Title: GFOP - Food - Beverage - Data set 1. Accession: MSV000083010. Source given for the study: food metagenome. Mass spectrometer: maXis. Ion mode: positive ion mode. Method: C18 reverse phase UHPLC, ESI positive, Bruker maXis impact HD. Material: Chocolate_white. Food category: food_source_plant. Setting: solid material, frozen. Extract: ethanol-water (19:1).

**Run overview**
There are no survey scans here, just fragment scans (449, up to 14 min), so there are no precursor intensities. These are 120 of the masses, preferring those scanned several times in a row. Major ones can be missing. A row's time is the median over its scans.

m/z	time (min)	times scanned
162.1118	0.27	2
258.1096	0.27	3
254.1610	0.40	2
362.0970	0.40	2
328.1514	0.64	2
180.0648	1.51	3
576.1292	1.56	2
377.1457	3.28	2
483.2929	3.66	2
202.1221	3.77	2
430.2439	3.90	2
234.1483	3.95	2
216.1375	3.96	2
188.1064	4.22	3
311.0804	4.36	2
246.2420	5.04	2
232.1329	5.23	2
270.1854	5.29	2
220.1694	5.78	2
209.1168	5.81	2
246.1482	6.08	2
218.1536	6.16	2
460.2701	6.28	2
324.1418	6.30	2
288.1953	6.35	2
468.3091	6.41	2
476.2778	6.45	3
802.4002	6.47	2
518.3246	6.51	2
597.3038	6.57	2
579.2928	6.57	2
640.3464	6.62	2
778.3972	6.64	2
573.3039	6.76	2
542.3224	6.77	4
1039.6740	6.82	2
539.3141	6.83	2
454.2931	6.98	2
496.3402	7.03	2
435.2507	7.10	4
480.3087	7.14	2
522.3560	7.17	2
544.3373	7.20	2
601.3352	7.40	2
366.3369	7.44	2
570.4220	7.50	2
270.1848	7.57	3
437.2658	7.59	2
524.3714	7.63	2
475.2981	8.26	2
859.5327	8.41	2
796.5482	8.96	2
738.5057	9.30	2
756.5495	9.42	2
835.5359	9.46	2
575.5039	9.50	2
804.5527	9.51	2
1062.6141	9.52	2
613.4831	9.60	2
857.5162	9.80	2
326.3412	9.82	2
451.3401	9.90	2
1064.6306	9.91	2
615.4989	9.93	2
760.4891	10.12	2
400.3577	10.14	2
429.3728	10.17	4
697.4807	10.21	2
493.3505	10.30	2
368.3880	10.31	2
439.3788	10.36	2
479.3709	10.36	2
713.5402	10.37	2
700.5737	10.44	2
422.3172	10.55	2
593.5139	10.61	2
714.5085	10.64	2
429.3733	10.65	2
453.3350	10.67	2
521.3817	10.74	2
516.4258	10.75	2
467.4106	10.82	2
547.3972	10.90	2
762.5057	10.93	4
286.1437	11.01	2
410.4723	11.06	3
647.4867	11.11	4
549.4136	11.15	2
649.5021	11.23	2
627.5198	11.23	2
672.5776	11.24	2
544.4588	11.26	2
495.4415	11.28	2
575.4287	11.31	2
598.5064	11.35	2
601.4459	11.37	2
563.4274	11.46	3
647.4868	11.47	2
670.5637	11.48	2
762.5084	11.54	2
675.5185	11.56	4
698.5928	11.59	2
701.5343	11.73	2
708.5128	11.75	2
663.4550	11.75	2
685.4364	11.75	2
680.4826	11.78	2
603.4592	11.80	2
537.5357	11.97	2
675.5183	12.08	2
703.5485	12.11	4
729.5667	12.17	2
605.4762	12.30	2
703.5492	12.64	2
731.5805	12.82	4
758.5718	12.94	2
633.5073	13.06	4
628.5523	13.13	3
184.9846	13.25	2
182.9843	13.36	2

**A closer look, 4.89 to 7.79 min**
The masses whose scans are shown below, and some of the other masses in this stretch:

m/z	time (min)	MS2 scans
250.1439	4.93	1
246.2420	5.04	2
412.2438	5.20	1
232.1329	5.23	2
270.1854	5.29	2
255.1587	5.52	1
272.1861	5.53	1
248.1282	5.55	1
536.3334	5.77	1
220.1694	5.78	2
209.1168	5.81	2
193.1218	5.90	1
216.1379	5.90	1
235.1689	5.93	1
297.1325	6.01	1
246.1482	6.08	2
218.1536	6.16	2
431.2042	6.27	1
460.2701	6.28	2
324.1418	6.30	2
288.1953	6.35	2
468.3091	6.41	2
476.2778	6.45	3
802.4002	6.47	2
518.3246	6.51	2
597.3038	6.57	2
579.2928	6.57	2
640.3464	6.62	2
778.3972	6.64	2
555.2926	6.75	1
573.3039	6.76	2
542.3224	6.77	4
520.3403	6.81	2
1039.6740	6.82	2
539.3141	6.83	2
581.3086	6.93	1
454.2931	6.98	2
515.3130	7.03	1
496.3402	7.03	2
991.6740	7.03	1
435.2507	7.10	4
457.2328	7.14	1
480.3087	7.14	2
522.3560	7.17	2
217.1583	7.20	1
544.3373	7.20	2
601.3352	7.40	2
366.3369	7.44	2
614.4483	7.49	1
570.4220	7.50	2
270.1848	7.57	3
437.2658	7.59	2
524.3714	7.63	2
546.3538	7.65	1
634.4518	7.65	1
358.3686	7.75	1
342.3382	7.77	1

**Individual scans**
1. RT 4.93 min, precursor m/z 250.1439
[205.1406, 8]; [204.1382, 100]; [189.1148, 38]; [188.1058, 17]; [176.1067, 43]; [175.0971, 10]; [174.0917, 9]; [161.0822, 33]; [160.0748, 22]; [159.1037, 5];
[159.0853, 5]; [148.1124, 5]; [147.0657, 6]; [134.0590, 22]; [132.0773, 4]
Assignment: Composition C14H20NO3+; not identified further. (p = 0.99).
Peak formulas, by exact mass:
m/z 134.0590 C8H8NO+ (loss of C6H12O2)
m/z 160.0748 C10H10NO+ (loss of C4H10O2)
m/z 161.0822 C10H11NO+•
m/z 176.1067 C11H14NO+ (loss of C3H6O2)
m/z 188.1058 C12H14NO+ (loss of C2H6O2)
m/z 189.1148 C12H15NO+•
m/z 204.1382 C13H18NO+ (loss of CH2O2)

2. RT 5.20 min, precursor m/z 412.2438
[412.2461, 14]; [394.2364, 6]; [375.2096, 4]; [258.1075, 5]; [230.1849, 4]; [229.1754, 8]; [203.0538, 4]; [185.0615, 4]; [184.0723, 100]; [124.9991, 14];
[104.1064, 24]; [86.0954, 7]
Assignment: Fragments are those of a lysophosphatidylcholine. Mass fits LPC 10:0, C18H38NO7P, as [M+H]+.
Peak formulas, by exact mass:
m/z 86.0954 C5H12N+
m/z 104.1064 C5H14NO+
m/z 124.9991 C2H6O4P+
m/z 184.0723 C5H15NO4P+
m/z 258.1075 C8H21NO6P+ (loss of C10H18O)
m/z 412.2461 C18H39NO7P+ (precursor)

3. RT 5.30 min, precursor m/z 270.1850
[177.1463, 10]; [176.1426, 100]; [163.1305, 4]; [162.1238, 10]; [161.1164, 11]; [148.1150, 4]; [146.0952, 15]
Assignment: Tentative composition C18H24NO+. This spectrum alone may not be enough to confirm it. (p = 0.81).
Peak formulas, by exact mass:
m/z 146.0952 C10H12N+ (loss of C8H12O)
m/z 176.1426 C12H18N+ (loss of C6H6O)

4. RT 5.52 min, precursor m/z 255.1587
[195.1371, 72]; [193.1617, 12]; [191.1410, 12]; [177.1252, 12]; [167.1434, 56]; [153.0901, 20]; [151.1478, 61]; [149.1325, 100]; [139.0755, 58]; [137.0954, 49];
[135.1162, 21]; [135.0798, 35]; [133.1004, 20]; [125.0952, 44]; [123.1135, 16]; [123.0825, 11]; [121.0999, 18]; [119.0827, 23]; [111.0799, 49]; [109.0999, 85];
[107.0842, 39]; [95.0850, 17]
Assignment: Composition C14H23O4+; not identified further. (p = 1.00).
Peak formulas, by exact mass:
m/z 95.0850 C7H11+ (loss of C7H12O4)
m/z 107.0842 C8H11+ (loss of C6H12O4)
m/z 109.0999 C8H13+ (loss of C6H10O4)
m/z 111.0799 C7H11O+ (loss of C7H12O3)
m/z 121.0999 C9H13+ (loss of C5H10O4)
m/z 125.0952 C8H13O+ (loss of C6H10O3)
m/z 133.1004 C10H13+ (loss of C4H10O4)
m/z 135.0798 C9H11O+ (loss of C5H12O3)
m/z 135.1162 C10H15+ (loss of C4H8O4)
m/z 137.0954 C9H13O+ (loss of C5H10O3)
m/z 139.0755 C8H11O2+ (loss of C6H12O2)
m/z 149.1325 C11H17+ (loss of C3H6O4)
m/z 151.1478 C11H19+ (loss of C3H4O4)
m/z 153.0901 C9H13O2+ (loss of C5H10O2)
m/z 191.1410 C13H19O+ (loss of CH2O2 + H2O)
m/z 195.1371 C12H19O2+ (loss of C2H4O2)

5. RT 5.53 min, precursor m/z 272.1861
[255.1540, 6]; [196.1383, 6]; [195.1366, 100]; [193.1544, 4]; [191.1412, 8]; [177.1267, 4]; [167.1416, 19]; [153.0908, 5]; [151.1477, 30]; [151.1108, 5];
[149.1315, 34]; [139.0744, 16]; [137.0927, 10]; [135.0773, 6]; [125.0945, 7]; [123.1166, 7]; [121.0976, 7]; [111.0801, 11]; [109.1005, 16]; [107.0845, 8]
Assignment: Ion C14H26NO4+, likely [M+NH4]+ of C14H22O4; structure open. (p = 0.98).
Peak formulas, by exact mass:
m/z 107.0845 C8H11+ (loss of C6H15NO4)
m/z 109.1005 C8H13+ (loss of C6H13NO4)
m/z 111.0801 C7H11O+ (loss of C7H15NO3)
m/z 123.1166 C9H15+ (loss of C5H11NO4)
m/z 125.0945 C8H13O+ (loss of C6H13NO3)
m/z 139.0744 C8H11O2+ (loss of C6H15NO2)
m/z 149.1315 C11H17+ (loss of C3H9NO4)
m/z 151.1108 C10H15O+ (loss of C4H11NO3)
m/z 151.1477 C11H19+ (loss of C3H7NO4)
m/z 153.0908 C9H13O2+ (loss of C5H13NO2)
m/z 167.1416 C11H19O+ (loss of C3H7NO3)
m/z 177.1267 C12H17O+
m/z 191.1412 C13H19O+
m/z 195.1366 C12H19O2+ (loss of C2H7NO2)

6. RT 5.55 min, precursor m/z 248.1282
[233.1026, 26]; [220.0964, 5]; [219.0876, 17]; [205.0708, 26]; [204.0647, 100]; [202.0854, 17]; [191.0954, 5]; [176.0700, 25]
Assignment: Ion C14H18NO3+, likely [M+H]+ of C14H17NO3; structure open. (p = 0.97).
Peak formulas, by exact mass:
m/z 176.0700 C10H10NO2+ (loss of C4H8O)
m/z 202.0854 C12H12NO2+ (loss of C2H6O)
m/z 204.0647 C11H10NO3+ (loss of C3H8)
m/z 219.0876 C12H13NO3+•
m/z 220.0964 C12H14NO3+ (loss of C2H4)
m/z 233.1026 C13H15NO3+•

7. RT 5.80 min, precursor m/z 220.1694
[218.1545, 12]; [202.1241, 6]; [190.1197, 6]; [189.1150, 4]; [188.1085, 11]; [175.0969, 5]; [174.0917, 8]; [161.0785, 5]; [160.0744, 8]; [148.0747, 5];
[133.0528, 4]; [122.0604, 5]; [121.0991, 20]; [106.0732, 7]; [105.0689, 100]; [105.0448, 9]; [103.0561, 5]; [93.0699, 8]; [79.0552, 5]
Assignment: Composition C14H22NO+; not identified further. (p = 1.00).
Peak formulas, by exact mass:
m/z 93.0699 C7H9+ (loss of C7H13NO)
m/z 105.0689 C8H9+ (loss of C6H13NO)
m/z 122.0604 C7H8NO+ (loss of C7H14)
m/z 148.0747 C9H10NO+ (loss of C5H12)

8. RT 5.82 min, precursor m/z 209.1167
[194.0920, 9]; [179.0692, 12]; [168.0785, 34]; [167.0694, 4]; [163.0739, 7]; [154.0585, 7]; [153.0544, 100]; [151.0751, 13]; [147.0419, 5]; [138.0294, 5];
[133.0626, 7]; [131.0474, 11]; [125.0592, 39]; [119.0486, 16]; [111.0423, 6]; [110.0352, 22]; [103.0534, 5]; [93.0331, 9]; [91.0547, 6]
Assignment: Ion C12H17O3+, likely [M+H]+ of C12H16O3; structure open. (p = 0.98).
Structure candidates for C12H16O3 [M+H]+, most likely first:
Elemicin, C=CCc1cc(OC)c(OC)c(OC)c1, p=0.55
gamma-Asarone, C=CCc1cc(OC)c(OC)cc1OC, p=0.20
none of these, p=0.25
Peak formulas, by exact mass:
m/z 91.0547 C7H7+ (loss of C5H10O3)
m/z 93.0331 C6H5O+ (loss of C6H12O2)
m/z 103.0534 C8H7+ (loss of C4H10O3)
m/z 110.0352 C6H6O2+•
m/z 119.0486 C8H7O+ (loss of C4H10O2)
m/z 125.0592 C7H9O2+ (loss of C5H8O)
m/z 151.0751 C9H11O2+ (loss of C3H6O)
m/z 153.0544 C8H9O3+ (loss of C4H8)
m/z 163.0739 C10H11O2+ (loss of C2H6O)
m/z 167.0694 C9H11O3+ (loss of C3H6)
m/z 179.0692 C10H11O3+ (loss of C2H6)

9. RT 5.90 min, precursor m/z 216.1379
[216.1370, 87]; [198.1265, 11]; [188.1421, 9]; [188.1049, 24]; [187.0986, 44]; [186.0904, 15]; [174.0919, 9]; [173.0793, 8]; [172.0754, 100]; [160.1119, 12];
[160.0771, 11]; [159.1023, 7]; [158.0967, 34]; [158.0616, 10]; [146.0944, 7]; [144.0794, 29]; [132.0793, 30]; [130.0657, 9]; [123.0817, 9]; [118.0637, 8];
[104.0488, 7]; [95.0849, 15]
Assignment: Ion C14H18NO+, likely [M+H]+ of C14H17NO; structure open. (p = 0.91).
Peak formulas, by exact mass:
m/z 95.0849 C7H11+ (loss of C7H7NO)
m/z 104.0488 C7H6N+ (loss of C7H12O)
m/z 118.0637 C8H8N+ (loss of C6H10O)
m/z 132.0793 C9H10N+ (loss of C5H8O)
m/z 144.0794 C10H10N+ (loss of C4H8O)
m/z 160.1119 C11H14N+ (loss of C3H4O)
m/z 172.0754 C11H10NO+ (loss of C3H8)
m/z 186.0904 C12H12NO+ (loss of C2H6)
m/z 187.0986 C12H13NO+•
m/z 188.1049 C12H14NO+ (loss of C2H4)
m/z 188.1421 C13H18N+ (loss of CO)
m/z 198.1265 C14H16N+ (loss of H2O)
m/z 216.1370 C14H18NO+ (precursor)

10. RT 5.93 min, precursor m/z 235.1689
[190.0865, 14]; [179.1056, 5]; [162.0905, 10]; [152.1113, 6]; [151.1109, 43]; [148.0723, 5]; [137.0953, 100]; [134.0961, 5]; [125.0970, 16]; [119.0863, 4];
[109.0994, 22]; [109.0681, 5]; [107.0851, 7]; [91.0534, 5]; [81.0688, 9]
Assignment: Ion C15H23O2+, likely [M+H]+ of C15H22O2; structure open. A better scan would help confirm this. (p = 0.85).
Structure candidates, most likely first:
CC(C)=CC(=O)CC(C)C1CCC(C)=CC1=O as [M+H]+, p=0.28
CC(C)=CC(=O)CC(C)C1C=C(O)C(C)=CC1 as [M+H]+, p=0.09
Bisacurone, CC(C)=CC(=O)CC(C)C1C=CC(C)(O)C(O)C1 as [M+H-H2O]+, p=0.04
CC(C)=CC(=O)CC1(C)C2CCC1(C)C(=O)C2 as [M+H]+, p=0.03
none of these, p=0.56
Peak formulas, by exact mass:
m/z 81.0688 C6H9+ (loss of C9H14O2)
m/z 91.0534 C7H7+ (loss of C8H16O2)
m/z 107.0851 C8H11+ (loss of C7H12O2)
m/z 137.0953 C9H13O+ (loss of C6H10O)
m/z 151.1109 C10H15O+ (loss of C5H8O)
m/z 179.1056 C11H15O2+ (loss of C4H8)

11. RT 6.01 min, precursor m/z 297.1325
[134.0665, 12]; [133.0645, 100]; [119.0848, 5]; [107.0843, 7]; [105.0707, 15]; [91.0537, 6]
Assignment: Ion C15H21O6+, likely [M+H]+ of C15H20O6; structure open. (p = 0.91).
Peak formulas, by exact mass:
m/z 91.0537 C7H7+
m/z 107.0843 C8H11+ (loss of C7H10O6)
m/z 119.0848 C9H11+ (loss of C6H10O6)
m/z 133.0645 C9H9O+ (loss of C6H12O5)

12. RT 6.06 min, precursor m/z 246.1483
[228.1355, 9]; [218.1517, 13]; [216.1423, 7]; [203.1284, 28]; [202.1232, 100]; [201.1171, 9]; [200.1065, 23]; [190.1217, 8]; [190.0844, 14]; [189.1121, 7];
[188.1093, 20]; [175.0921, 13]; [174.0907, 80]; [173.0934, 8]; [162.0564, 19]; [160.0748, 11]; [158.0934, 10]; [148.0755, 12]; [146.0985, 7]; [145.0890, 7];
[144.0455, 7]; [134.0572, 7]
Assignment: Precursor loses CO to 218.1517, C2H6O to 200.1065, C4H8 to 190.0844.

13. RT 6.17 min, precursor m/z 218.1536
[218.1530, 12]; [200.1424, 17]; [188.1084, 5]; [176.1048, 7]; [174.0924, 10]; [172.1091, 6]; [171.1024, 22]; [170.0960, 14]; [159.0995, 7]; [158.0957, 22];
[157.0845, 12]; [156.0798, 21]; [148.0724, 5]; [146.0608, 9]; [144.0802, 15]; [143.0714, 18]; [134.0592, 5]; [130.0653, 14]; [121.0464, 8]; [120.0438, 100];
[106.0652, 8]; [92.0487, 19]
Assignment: Composition C14H20NO+; not identified further. (p = 0.99).
Peak formulas, by exact mass:
m/z 92.0487 C6H6N+ (loss of C8H14O)
m/z 106.0652 C7H8N+ (loss of C7H12O)
m/z 120.0438 C7H6NO+ (loss of C7H14)
m/z 130.0653 C9H8N+ (loss of C5H12O)
m/z 134.0592 C8H8NO+ (loss of C6H12)
m/z 143.0714 C10H9N+•
m/z 144.0802 C10H10N+ (loss of C4H10O)
m/z 156.0798 C11H10N+
m/z 158.0957 C11H12N+ (loss of C3H8O)
m/z 170.0960 C12H12N+
m/z 171.1024 C12H13N+•
m/z 200.1424 C14H18N+ (loss of H2O)
m/z 218.1530 C14H20NO+ (precursor)

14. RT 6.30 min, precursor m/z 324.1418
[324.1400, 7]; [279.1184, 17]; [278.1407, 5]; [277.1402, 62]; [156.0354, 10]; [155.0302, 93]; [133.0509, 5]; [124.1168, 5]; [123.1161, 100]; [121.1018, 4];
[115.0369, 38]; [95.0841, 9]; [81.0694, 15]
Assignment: Ion C14H23NNaO6+, likely [M+Na]+ of C14H23NO6; structure open. (p = 0.97). Class: Fatty Acyls.
Peak formulas, by exact mass:
m/z 81.0694 C6H9+
m/z 95.0841 C7H11+
m/z 115.0369 C3H8NaO3+
m/z 123.1161 C9H15+
m/z 155.0302 C5H8NaO4+ (loss of C9H15NO2)
m/z 279.1184 C13H20NaO5+ (loss of CH3NO)
m/z 324.1400 C14H23NNaO6+ (precursor)

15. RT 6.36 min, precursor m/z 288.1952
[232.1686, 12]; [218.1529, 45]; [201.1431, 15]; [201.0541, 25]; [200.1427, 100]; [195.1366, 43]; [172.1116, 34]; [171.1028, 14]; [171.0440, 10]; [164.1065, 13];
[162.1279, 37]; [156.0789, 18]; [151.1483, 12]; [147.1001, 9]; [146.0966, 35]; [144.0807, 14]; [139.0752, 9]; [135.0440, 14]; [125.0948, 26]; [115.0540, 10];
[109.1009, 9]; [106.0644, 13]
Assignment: Composition C18H26NO2+; not identified further. (p = 0.99).
Peak formulas, by exact mass:
m/z 106.0644 C7H8N+ (loss of C11H18O2)
m/z 109.1009 C8H13+ (loss of C10H13NO2)
m/z 115.0540 C9H7+ (loss of C9H19NO2)
m/z 125.0948 C8H13O+ (loss of C10H13NO)
m/z 135.0440 C8H7O2+ (loss of C10H19N)
m/z 139.0752 C8H11O2+ (loss of C10H15N)
m/z 144.0807 C10H10N+ (loss of C8H16O2)
m/z 146.0966 C10H12N+ (loss of C8H14O2)
m/z 151.1483 C11H19+ (loss of C7H7NO2)
m/z 162.1279 C11H16N+ (loss of C7H10O2)
m/z 164.1065 C10H14NO+ (loss of C8H12O)
m/z 171.1028 C12H13N+•
m/z 172.1116 C12H14N+ (loss of C6H12O2)
m/z 195.1366 C12H19O2+ (loss of C6H7N)
m/z 200.1427 C14H18N+ (loss of C4H8O2)
m/z 218.1529 C14H20NO+ (loss of C4H6O)
m/z 232.1686 C15H22NO+ (loss of C3H4O)

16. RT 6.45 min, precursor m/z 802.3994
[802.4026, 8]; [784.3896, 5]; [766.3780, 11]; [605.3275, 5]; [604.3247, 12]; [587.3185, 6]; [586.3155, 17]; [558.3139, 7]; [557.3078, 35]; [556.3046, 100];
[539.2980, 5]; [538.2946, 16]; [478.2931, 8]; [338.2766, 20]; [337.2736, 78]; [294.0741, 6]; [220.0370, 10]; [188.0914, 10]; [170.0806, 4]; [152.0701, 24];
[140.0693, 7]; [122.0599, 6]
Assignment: By mass alone: 152.0701 C8H10NO2+, 122.0599 C7H8NO+.

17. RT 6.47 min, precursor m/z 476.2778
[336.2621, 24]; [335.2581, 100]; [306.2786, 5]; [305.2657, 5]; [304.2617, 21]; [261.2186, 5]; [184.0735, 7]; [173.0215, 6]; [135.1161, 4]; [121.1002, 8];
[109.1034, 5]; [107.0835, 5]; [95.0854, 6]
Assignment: Composition C23H43NO7P+; not identified further. (p = 1.00). Class: Glycerophospholipids.
Peak formulas, by exact mass:
m/z 95.0854 C7H11+
m/z 121.1002 C9H13+
m/z 135.1161 C10H15+
m/z 184.0735 C5H15NO4P+
m/z 261.2186 C18H29O+
m/z 304.2617 C20H34NO+ (loss of C3H9O6P)
m/z 306.2786 C20H36NO+ (loss of C3H7O6P)
m/z 335.2581 C21H35O3+ (loss of C2H8NO4P)

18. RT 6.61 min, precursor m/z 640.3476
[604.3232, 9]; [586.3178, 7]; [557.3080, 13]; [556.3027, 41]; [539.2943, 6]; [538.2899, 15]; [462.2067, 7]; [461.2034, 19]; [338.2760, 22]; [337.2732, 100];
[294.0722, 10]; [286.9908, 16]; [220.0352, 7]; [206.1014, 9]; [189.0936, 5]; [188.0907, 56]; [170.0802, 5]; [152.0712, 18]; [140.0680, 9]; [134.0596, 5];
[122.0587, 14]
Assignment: Ion C29H55NO12P+, likely [M+H]+ of C29H54NO12P; structure open. (p = 0.97). Class: Glycerophospholipids.
Structure candidates for C29H54NO12P [M+H]+, most likely first:
CCCCCC=CCC=CCCCCCCCC(=O)OCC(O)COP(=O)(O)OCCNCC1(O)OCC(O)C(O)C1O, p=0.44
CCCCCC=CCC=CCCCCCCCC(=O)OC(CO)COP(=O)(O)OCCNCC1(O)OCC(O)C(O)C1O, p=0.27
Hexosyl LPE 18:2, CCCCCC=CCC=CCCCCCCCC(=O)OC(CO)COP(=O)(O)OCCNC1OC(CO)C(O)C(O)C1O, p=0.06
none of these, p=0.23
Peak formulas, by exact mass:
m/z 122.0587 C7H8NO+
m/z 134.0596 C8H8NO+
m/z 170.0802 C8H12NO3+
m/z 188.0907 C8H14NO4+
m/z 206.1014 C8H16NO5+
m/z 220.0352 C7H11NO5P+
m/z 294.0722 C10H17NO7P+
m/z 337.2732 C21H37O3+
m/z 538.2899 C28H45NO7P+
m/z 556.3027 C28H47NO8P+
m/z 604.3232 C29H51NO10P+ (loss of 2 H2O)

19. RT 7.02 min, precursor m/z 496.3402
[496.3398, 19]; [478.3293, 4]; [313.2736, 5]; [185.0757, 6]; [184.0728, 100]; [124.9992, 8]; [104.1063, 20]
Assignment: [M+H]+ of LPC 16:0, C24H50NO7P (rule-based lipid annotation).
Peak formulas, by exact mass:
m/z 104.1063 C5H14NO+
m/z 124.9992 C2H6O4P+
m/z 184.0728 C5H15NO4P+
m/z 313.2736 C19H37O3+ (loss of C5H14NO4P)
m/z 478.3293 C24H49NO6P+ (loss of H2O)
m/z 496.3398 C24H51NO7P+ (precursor)

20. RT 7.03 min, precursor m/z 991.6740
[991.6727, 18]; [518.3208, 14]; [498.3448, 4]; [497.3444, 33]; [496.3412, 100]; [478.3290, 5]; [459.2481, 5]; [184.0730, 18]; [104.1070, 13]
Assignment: Elutes with scan 19, and together they fit one molecule, C24H50NO7P, as [M+H]+ there and [2M+H]+ here. So this ion is probably C48H101N2O14P2+.
Peak formulas, by exact mass:
m/z 104.1070 C5H14NO+
m/z 184.0730 C5H15NO4P+
m/z 991.6727 C48H101N2O14P2+ (precursor)

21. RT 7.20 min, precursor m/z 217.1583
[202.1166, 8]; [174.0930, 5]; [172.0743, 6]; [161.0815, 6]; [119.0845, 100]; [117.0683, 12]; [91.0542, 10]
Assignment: Ion C15H21O+, likely [M+H]+ of C15H20O; structure open. (p = 0.75).
Structure candidates for C15H20O [M+H]+, most likely first:
ar-Turmerone, CC(C)=CC(=O)CC(C)c1ccc(C)cc1, p=0.46
none of these, p=0.54
Peak formulas, by exact mass:
m/z 91.0542 C7H7+ (loss of C8H14O)
m/z 117.0683 C9H9+ (loss of C6H12O)
m/z 119.0845 C9H11+ (loss of C6H10O)

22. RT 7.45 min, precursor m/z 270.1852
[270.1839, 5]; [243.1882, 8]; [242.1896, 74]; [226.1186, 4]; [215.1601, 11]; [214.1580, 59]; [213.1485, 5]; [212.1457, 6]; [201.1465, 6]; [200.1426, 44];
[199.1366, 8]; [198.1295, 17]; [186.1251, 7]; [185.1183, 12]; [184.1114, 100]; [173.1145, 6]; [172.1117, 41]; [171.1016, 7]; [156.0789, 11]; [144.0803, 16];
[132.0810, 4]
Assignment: Ion C18H24NO+, likely [M+H]+ of C18H23NO; structure open. (p = 0.86).
Peak formulas, by exact mass:
m/z 132.0810 C9H10N+ (loss of C9H14O)
m/z 144.0803 C10H10N+ (loss of C8H14O)
m/z 172.1117 C12H14N+ (loss of C6H10O)
m/z 184.1114 C13H14N+ (loss of C5H10O)
m/z 185.1183 C13H15N+•
m/z 200.1426 C14H18N+ (loss of C4H6O)
m/z 214.1580 C15H20N+ (loss of C3H4O)
m/z 242.1896 C17H24N+ (loss of CO)
m/z 270.1839 C18H24NO+ (precursor)

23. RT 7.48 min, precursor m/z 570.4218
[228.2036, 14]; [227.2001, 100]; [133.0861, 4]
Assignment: [M+NH4]+ of C28H56O10; probably CCCCCCCCCCCC(=O)OCCOCCOCCOCCOCCOCCOCCOCCO or a near isomer. (p = 0.76). Class: Fatty Acyls.
Peak formulas, by exact mass:
m/z 133.0861 C6H13O3+
m/z 227.2001 C14H27O2+

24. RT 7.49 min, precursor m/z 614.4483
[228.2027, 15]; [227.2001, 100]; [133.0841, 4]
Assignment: [M+NH4]+ of C30H60O11; probably CCCCCCCCCCCC(=O)OCCOCCOCCOCCOCCOCCOCCOCCOCCO or a near isomer. (p = 0.72). Class: Fatty Acyls.
Peak formulas, by exact mass:
m/z 227.2001 C14H27O2+

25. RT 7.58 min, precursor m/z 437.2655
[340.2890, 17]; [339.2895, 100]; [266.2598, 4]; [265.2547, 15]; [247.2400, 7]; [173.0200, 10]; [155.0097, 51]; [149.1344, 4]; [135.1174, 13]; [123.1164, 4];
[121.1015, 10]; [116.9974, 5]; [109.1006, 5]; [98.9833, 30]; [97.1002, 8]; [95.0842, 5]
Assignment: C21H41O7P, [M+H]+: LPA 18:1 or an isomer (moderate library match).
Peak formulas, by exact mass:
m/z 95.0842 C7H11+
m/z 97.1002 C7H13+
m/z 98.9833 H4O4P+
m/z 109.1006 C8H13+
m/z 121.1015 C9H13+
m/z 123.1164 C9H15+
m/z 155.0097 C3H8O5P+
m/z 173.0200 C3H10O6P+
m/z 247.2400 C18H31+
m/z 339.2895 C21H39O3+ (loss of H3PO4)

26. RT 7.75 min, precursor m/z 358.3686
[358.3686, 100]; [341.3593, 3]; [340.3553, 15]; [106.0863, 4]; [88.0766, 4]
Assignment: Composition C22H48NO2+; not identified further. (p = 1.00).
Peak formulas, by exact mass:
m/z 340.3553 C22H46NO+ (loss of H2O)
m/z 358.3686 C22H48NO2+ (precursor)

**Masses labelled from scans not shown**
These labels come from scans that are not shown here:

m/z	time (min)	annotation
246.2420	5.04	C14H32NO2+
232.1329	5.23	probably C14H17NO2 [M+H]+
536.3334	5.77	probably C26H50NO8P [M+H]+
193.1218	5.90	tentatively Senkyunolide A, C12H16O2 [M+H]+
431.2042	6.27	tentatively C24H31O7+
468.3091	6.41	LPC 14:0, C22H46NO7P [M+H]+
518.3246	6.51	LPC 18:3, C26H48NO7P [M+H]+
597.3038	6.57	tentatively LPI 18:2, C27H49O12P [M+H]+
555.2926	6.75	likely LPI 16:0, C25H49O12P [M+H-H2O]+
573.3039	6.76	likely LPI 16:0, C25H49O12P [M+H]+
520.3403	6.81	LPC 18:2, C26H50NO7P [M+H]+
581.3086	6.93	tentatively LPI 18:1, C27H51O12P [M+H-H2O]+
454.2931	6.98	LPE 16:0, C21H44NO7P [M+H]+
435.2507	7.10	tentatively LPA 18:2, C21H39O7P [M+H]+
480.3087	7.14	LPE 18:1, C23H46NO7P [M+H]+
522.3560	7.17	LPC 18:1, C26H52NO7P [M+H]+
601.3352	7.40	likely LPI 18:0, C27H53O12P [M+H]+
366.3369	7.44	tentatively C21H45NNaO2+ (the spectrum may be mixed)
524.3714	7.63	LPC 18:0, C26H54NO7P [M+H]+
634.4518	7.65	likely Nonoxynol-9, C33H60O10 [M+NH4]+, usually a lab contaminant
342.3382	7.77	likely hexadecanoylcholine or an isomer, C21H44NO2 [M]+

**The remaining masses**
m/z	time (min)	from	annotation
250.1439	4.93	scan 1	C14H20NO3+
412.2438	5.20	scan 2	LPC 10:0, C18H38NO7P [M+H]+
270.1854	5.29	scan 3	tentatively C18H24NO+
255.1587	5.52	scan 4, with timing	probably [M+H]+ of the molecule that gives 272.1861 (C14H22O4)
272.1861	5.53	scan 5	probably C14H22O4 [M+NH4]+
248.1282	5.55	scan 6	probably C14H17NO3 [M+H]+
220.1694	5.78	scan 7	C14H22NO+
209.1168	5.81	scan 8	probably C12H16O3 [M+H]+
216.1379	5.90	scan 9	probably C14H17NO [M+H]+
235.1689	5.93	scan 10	probably C15H22O2 [M+H]+
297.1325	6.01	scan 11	probably C15H20O6 [M+H]+
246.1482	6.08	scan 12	unlabelled
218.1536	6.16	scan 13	C14H20NO+
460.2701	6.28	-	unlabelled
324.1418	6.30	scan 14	probably C14H23NO6 [M+Na]+
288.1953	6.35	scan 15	C18H26NO2+
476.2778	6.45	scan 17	C23H43NO7P+
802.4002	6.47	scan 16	unlabelled
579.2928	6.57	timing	probably [M+H-H2O]+ of the molecule that gives 597.3038 (tentatively LPI 18:2)
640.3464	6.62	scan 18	probably C29H54NO12P [M+H]+
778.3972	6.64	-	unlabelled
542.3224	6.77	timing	probably [M+Na]+ of the molecule that gives 520.3403 (LPC 18:2)
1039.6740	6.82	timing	probably [2M+H]+ of the molecule that gives 520.3403 (LPC 18:2)
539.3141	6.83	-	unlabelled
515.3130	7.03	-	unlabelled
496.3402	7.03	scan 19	LPC 16:0, C24H50NO7P [M+H]+
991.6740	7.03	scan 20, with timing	probably [2M+H]+ of the molecule that gives 496.3402 (LPC 16:0)
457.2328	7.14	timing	probably [M+Na]+ of the molecule that gives 435.2507 (tentatively LPA 18:2)
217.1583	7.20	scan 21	probably C15H20O [M+H]+
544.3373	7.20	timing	probably [M+Na]+ of the molecule that gives 522.3560 (LPC 18:1)
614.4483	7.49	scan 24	likely CCCCCCCCCCCC(=O)OCCOCCOCCOCCOCCOCCOCCOCCOCCO or an isomer, C30H60O11 [M+NH4]+, usually a lab contaminant
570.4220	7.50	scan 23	likely CCCCCCCCCCCC(=O)OCCOCCOCCOCCOCCOCCOCCOCCO or an isomer, C28H56O10 [M+NH4]+, usually a lab contaminant
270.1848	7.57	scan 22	probably C18H23NO [M+H]+
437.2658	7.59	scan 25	tentatively LPA 18:1 or an isomer, C21H41O7P [M+H]+
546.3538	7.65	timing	probably [M+Na]+ of the molecule that gives 524.3714 (LPC 18:0)
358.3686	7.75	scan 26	C22H48NO2+

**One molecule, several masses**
- At 5.53 min, 2 masses probably come from one molecule, C14H22O4: 272.1861 [M+NH4]+ and 255.1587 [M+H]+.
- At 6.57 min, 2 masses probably come from one molecule, tentatively LPI 18:2 (C27H49O12P): 597.3038 [M+H]+ and 579.2928 [M+H-H2O]+.
- At 6.81 min, 3 masses probably come from one molecule, LPC 18:2 (C26H50NO7P): 520.3403 [M+H]+, 542.3224 [M+Na]+ and 1039.6740 [2M+H]+.
- At 7.03 min, 2 masses probably come from one molecule, LPC 16:0 (C24H50NO7P): 496.3402 [M+H]+ and 991.6740 [2M+H]+.
- At 7.10 min, 2 masses probably come from one molecule, tentatively LPA 18:2 (C21H39O7P): 435.2507 [M+H]+ and 457.2328 [M+Na]+.
- At 7.17 min, 2 masses probably come from one molecule, LPC 18:1 (C26H52NO7P): 522.3560 [M+H]+ and 544.3373 [M+Na]+.
- At 7.63 min, 2 masses probably come from one molecule, LPC 18:0 (C26H54NO7P): 524.3714 [M+H]+ and 546.3538 [M+Na]+.